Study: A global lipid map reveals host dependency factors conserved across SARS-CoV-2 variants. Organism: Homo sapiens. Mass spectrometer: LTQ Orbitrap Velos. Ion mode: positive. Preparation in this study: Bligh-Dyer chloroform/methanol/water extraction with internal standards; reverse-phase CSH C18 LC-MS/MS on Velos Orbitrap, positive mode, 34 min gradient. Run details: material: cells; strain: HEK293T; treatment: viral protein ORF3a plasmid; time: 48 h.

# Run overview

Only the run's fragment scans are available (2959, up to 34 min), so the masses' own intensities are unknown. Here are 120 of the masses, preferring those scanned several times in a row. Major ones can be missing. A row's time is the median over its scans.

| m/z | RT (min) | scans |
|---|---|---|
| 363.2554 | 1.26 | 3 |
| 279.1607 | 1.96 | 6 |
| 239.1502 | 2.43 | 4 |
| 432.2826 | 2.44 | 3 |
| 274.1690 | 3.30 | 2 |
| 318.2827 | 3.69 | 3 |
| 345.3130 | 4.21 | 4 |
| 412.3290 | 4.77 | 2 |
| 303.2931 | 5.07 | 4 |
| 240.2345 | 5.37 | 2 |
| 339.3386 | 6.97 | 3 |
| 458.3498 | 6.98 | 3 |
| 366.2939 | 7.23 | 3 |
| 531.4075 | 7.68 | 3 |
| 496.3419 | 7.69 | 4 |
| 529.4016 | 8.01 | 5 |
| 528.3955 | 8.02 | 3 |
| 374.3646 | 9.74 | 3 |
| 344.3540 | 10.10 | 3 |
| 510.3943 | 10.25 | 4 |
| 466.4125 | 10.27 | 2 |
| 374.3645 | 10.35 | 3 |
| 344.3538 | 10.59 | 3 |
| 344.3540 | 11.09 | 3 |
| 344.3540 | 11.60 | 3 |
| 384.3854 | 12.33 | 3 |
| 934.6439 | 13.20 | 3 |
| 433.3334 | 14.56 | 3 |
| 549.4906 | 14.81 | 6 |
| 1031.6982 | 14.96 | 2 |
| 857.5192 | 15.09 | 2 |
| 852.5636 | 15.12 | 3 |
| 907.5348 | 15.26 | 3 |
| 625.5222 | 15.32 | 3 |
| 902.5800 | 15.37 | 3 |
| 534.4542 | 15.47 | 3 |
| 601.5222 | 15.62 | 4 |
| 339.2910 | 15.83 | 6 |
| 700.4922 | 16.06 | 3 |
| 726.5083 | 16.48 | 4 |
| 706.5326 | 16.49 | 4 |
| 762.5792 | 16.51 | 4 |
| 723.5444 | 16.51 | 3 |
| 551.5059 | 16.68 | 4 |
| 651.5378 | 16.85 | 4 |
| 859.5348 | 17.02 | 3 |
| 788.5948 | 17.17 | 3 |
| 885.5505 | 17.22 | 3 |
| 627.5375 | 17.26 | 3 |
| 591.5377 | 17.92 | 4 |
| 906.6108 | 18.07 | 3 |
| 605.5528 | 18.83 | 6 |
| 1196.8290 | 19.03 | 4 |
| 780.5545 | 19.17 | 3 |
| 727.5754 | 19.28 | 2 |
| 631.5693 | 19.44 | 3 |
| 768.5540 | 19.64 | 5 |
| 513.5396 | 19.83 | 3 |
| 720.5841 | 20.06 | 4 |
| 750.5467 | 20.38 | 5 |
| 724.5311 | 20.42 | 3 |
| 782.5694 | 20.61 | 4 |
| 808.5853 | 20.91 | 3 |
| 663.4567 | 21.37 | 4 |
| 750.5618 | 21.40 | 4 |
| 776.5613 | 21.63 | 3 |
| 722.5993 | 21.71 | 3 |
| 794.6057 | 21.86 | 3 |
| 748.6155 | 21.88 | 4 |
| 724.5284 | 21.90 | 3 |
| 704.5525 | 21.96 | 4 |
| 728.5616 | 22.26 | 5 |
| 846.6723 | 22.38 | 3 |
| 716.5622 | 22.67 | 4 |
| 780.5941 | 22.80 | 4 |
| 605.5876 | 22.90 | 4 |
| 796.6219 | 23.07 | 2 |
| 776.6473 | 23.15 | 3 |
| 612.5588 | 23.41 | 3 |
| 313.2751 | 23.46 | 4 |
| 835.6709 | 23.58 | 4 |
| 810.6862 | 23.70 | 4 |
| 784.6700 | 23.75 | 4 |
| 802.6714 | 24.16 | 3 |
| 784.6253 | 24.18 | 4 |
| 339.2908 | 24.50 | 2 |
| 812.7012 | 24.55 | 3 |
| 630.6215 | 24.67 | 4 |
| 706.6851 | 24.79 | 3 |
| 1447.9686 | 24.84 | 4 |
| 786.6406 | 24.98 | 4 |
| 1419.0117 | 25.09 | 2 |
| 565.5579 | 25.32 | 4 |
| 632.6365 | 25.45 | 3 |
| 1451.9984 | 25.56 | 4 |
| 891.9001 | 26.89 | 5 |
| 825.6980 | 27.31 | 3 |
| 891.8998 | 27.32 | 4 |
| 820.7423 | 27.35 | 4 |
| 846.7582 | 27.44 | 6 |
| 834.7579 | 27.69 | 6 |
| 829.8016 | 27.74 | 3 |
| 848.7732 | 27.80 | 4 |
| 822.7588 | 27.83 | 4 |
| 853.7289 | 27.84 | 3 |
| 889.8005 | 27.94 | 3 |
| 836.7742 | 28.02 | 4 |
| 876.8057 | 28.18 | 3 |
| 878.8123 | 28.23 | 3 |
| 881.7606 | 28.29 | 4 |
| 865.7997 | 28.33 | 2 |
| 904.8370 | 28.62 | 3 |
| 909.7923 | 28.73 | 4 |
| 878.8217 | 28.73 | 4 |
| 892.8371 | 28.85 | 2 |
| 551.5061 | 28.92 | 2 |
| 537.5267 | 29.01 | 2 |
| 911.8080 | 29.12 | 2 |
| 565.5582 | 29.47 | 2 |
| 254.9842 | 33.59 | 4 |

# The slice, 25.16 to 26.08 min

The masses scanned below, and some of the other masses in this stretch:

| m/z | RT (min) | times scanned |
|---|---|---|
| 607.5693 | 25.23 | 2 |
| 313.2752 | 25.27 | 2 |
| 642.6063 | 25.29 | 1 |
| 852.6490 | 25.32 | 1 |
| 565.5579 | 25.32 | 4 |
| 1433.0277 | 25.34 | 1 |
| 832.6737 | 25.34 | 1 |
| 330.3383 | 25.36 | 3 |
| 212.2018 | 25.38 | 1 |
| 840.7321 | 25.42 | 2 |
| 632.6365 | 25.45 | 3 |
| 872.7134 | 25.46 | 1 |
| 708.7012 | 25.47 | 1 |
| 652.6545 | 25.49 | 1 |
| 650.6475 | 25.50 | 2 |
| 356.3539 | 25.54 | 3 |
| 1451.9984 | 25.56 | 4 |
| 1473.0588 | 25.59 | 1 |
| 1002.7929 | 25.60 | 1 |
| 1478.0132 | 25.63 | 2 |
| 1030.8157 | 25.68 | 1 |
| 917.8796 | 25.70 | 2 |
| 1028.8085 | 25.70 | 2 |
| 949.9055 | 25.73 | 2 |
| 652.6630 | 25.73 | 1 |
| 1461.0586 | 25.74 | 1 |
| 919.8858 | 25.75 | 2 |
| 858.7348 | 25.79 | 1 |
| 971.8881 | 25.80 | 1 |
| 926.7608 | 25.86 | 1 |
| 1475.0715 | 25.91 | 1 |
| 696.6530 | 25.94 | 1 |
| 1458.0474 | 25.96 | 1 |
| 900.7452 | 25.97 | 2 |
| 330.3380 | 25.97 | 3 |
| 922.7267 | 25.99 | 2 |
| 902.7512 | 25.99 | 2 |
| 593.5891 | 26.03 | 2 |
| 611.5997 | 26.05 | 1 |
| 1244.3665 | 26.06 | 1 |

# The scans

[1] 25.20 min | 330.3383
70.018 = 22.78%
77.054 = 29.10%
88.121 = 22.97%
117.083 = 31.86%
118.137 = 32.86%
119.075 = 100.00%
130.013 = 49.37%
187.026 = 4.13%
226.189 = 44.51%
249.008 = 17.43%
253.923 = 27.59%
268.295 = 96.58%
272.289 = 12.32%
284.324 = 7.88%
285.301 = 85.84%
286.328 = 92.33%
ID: Tentative composition C20H44NO2+. Some main peaks are unassigned, so the spectrum may be mixed.

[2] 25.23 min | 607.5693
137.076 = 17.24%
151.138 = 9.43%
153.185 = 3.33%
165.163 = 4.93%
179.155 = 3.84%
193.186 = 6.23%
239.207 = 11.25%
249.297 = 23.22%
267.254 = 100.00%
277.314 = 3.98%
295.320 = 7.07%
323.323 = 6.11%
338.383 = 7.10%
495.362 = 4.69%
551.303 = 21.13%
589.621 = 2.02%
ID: Ion formula C39H75O4+; adduct and structure open. This scan alone may not settle the call.

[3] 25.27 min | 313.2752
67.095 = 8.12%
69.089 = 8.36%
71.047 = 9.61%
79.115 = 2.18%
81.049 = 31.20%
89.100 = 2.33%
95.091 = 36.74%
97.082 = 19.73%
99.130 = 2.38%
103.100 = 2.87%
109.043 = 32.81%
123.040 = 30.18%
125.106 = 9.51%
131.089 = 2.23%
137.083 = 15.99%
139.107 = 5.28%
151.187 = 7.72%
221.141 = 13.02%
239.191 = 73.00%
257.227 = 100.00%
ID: Tentative composition C19H37O3+. Some main peaks are unassigned, so the spectrum may be mixed.

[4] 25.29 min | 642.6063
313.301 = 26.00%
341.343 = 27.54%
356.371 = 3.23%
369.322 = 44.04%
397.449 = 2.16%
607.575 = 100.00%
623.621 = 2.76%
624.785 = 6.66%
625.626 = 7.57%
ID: Ion formula C39H80NO5+; adduct and structure open.

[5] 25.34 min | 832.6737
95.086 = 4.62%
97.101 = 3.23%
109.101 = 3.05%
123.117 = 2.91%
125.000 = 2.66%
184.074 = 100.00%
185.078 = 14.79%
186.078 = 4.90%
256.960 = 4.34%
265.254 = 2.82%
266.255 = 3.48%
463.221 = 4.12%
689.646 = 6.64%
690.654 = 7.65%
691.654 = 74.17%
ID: Tentative composition C47H93NO8P+. What was isolated is the M+2 isotope of that ion. (p = 0.62)

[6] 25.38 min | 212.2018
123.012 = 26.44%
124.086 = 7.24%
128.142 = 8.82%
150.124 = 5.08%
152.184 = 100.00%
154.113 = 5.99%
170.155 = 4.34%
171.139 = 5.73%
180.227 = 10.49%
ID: Tentative composition C13H26NO+. Some main peaks are unassigned, so the spectrum may be mixed.

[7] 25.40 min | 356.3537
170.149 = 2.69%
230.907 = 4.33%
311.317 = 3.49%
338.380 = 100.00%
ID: Ion formula C22H46NO2+; adduct and structure open. Some main peaks are unassigned, so the spectrum may be mixed.

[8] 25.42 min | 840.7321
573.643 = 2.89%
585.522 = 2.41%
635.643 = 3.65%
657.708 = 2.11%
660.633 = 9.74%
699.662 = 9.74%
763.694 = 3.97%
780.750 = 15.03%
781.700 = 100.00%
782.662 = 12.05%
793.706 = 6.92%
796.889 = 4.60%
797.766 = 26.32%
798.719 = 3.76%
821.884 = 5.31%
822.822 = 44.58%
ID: Tentative composition C50H98NO8+. Some main peaks are unassigned, so the spectrum may be mixed.

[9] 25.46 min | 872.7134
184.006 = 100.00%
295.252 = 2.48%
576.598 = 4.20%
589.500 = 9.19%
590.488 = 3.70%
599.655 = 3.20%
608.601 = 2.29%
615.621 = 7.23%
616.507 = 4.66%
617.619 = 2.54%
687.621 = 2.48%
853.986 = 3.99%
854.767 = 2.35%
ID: Ion formula C50H99NO8P+; adduct and structure open. This scan alone may not settle the call.

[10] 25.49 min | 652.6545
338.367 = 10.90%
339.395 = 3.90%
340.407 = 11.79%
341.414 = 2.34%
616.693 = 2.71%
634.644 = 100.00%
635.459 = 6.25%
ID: Tentative composition C42H84NO3+. What was isolated is the M+2 isotope of that ion.

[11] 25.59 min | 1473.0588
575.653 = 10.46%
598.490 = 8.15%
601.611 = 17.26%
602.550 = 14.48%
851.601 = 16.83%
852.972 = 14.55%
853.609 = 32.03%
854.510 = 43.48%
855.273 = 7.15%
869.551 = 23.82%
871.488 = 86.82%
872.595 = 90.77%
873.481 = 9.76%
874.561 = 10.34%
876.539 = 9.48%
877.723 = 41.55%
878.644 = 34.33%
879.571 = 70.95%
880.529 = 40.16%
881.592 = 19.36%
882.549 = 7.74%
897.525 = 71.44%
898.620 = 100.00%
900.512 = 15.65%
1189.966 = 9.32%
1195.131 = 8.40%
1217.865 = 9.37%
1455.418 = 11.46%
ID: Tentative composition C81H152NO17P2+. This scan alone may not settle the call. Some main peaks are unassigned, so the spectrum may be mixed.

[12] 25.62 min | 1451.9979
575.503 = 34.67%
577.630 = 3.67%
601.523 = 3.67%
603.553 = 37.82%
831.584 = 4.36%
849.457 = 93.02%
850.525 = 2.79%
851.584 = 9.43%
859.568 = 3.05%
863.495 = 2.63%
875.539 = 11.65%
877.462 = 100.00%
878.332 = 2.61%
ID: Tentative composition C79H146NaO17P2+. This scan alone may not settle the call. Some main peaks are unassigned, so the spectrum may be mixed.

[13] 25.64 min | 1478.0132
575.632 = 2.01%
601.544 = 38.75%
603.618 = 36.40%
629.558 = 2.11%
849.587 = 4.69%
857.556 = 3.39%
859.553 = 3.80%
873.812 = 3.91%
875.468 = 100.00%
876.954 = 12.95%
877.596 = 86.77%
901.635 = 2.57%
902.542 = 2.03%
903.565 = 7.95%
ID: Tentative composition C81H148NaO17P2+. This scan alone may not settle the call. Some main peaks are unassigned, so the spectrum may be mixed.

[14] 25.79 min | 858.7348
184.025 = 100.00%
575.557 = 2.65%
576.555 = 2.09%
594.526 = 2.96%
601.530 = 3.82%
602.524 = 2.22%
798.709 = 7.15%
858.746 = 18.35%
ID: Tentative composition C50H101NO7P+. This scan alone may not settle the call.

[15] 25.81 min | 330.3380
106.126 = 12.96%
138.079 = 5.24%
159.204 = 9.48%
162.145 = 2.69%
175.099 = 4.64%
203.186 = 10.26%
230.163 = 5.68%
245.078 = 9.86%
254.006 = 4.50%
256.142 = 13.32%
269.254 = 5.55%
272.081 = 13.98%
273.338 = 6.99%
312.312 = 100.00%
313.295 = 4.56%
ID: Tentative composition C20H44NO2+. Some main peaks are unassigned, so the spectrum may be mixed.

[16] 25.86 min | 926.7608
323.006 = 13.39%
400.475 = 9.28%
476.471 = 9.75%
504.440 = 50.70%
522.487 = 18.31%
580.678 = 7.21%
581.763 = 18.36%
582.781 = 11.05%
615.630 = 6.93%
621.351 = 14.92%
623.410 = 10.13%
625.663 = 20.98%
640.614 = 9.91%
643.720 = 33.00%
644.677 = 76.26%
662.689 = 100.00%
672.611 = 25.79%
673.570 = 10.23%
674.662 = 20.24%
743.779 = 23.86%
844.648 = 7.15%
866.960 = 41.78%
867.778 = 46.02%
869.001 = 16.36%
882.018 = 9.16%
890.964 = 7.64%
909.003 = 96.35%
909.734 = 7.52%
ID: Tentative composition C54H105NO8P+. Another ion of the same compound would help confirm this.

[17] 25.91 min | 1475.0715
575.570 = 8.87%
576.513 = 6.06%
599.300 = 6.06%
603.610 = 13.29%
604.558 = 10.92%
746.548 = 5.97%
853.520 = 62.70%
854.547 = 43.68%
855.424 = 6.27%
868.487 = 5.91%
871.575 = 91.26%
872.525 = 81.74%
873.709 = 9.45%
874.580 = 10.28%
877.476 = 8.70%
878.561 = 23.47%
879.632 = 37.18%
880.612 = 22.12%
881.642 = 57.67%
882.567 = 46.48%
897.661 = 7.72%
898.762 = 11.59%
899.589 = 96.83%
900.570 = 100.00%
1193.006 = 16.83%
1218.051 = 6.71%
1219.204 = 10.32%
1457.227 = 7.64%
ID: Tentative composition C81H154NO17P2+. This scan alone may not settle the call. Some main peaks are unassigned, so the spectrum may be mixed.

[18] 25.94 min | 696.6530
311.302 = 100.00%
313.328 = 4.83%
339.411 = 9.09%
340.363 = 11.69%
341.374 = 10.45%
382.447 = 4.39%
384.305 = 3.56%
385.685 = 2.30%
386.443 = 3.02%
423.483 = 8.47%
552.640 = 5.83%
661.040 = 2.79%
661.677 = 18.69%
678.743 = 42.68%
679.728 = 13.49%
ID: Tentative composition C43H86NO5+. Some main peaks are unassigned, so the spectrum may be mixed.

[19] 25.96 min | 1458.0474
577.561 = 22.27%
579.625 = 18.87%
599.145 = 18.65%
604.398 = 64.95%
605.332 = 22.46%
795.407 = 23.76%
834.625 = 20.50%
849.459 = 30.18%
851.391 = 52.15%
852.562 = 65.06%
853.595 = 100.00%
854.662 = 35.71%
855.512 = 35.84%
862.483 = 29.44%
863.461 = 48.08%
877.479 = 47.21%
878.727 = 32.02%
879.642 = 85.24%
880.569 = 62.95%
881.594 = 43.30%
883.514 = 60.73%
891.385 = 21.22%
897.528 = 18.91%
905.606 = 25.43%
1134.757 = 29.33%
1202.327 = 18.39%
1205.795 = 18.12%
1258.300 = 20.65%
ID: Tentative composition C81H151O17P2+. Another ion of the same compound would help confirm this. Some main peaks are unassigned, so the spectrum may be mixed.

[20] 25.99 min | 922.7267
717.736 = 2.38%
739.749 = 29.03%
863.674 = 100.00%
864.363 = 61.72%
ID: Tentative composition C52H102NNaO8P+. Another ion of the same compound would help confirm this.

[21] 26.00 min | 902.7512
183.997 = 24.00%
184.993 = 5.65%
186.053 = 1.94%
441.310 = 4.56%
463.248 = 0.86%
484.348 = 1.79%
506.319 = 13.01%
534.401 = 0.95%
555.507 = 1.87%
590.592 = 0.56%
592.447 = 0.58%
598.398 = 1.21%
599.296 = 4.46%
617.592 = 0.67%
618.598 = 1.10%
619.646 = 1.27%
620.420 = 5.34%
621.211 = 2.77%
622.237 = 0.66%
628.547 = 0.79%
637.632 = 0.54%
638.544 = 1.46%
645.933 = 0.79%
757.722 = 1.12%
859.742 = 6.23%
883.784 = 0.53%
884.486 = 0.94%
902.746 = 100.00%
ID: Tentative composition C52H103NO8P+. What was isolated is the M+2 isotope of that ion.

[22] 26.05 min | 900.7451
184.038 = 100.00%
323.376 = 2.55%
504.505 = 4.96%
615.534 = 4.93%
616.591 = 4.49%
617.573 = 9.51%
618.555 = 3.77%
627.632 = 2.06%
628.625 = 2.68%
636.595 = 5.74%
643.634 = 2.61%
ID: Tentative composition C52H103NO8P+. This scan alone may not settle the call. (p = 0.70).
Peak formulas, by exact mass:
- 184.038 C4H11NO5P+
- 616.591 C37H78NO5+
- 636.595 C40H78NO4+

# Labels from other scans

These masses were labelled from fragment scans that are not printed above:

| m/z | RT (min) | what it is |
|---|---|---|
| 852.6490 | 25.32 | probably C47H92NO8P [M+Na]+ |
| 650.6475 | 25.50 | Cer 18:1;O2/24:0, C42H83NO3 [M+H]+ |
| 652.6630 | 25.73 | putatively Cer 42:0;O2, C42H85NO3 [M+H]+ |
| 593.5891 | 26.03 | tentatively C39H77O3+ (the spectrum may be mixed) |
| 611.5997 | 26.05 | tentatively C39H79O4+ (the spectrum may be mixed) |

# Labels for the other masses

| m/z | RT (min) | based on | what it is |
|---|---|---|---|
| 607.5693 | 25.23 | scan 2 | probably C39H75O4+ |
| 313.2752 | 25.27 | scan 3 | tentatively C19H37O3+ (the spectrum may be mixed) |
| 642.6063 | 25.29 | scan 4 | probably C39H80NO5+ |
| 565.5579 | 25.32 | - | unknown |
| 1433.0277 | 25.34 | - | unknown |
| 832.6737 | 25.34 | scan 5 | perhaps an isotope peak of C47H93NO8P+ |
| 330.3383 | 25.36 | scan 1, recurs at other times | tentatively C20H44NO2+ (the spectrum may be mixed) (perhaps background, or a peak's tail) |
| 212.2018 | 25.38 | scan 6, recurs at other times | tentatively C13H26NO+ (the spectrum may be mixed) (perhaps background, or a peak's tail) |
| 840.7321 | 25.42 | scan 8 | tentatively C50H98NO8+ (the spectrum may be mixed) |
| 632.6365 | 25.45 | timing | probably [M+H-H2O]+ of the molecule that gives 650.6475 (Cer 18:1;O2/24:0) |
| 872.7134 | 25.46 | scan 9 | probably C50H99NO8P+ |
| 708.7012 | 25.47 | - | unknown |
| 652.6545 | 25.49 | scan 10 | perhaps an isotope peak of C42H84NO3+ |
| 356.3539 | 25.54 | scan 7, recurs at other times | probably C22H46NO2+ (the spectrum may be mixed) (perhaps background, or a peak's tail) |
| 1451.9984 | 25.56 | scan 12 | tentatively C79H146NaO17P2+ (the spectrum may be mixed) |
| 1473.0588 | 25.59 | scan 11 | tentatively C81H152NO17P2+ (the spectrum may be mixed) |
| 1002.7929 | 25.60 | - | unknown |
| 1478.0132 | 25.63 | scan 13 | tentatively C81H148NaO17P2+ (the spectrum may be mixed) |
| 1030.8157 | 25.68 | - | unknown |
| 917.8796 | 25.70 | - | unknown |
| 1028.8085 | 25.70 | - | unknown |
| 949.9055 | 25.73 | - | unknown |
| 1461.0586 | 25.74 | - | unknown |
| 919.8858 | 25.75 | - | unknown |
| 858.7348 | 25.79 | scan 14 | tentatively C50H101NO7P+ |
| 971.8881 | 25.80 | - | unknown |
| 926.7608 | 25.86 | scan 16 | tentatively C54H105NO8P+ |
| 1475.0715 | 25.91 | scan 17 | tentatively C81H154NO17P2+ (the spectrum may be mixed) |
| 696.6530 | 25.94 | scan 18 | tentatively C43H86NO5+ (the spectrum may be mixed) |
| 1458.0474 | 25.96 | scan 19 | tentatively C81H151O17P2+ (the spectrum may be mixed) |
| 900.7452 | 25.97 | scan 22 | tentatively C52H103NO8P+ |
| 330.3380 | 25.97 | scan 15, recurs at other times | tentatively C20H44NO2+ (the spectrum may be mixed) (perhaps background, or a peak's tail) |
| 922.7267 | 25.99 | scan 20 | tentatively C52H102NNaO8P+ |
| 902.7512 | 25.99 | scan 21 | perhaps an isotope peak of C52H103NO8P+ |
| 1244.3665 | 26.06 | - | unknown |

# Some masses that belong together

- At 25.50 min, 2 masses probably come from one molecule, Cer 18:1;O2/24:0 (C42H83NO3): 650.6475 [M+H]+ and 632.6365 [M+H-H2O]+.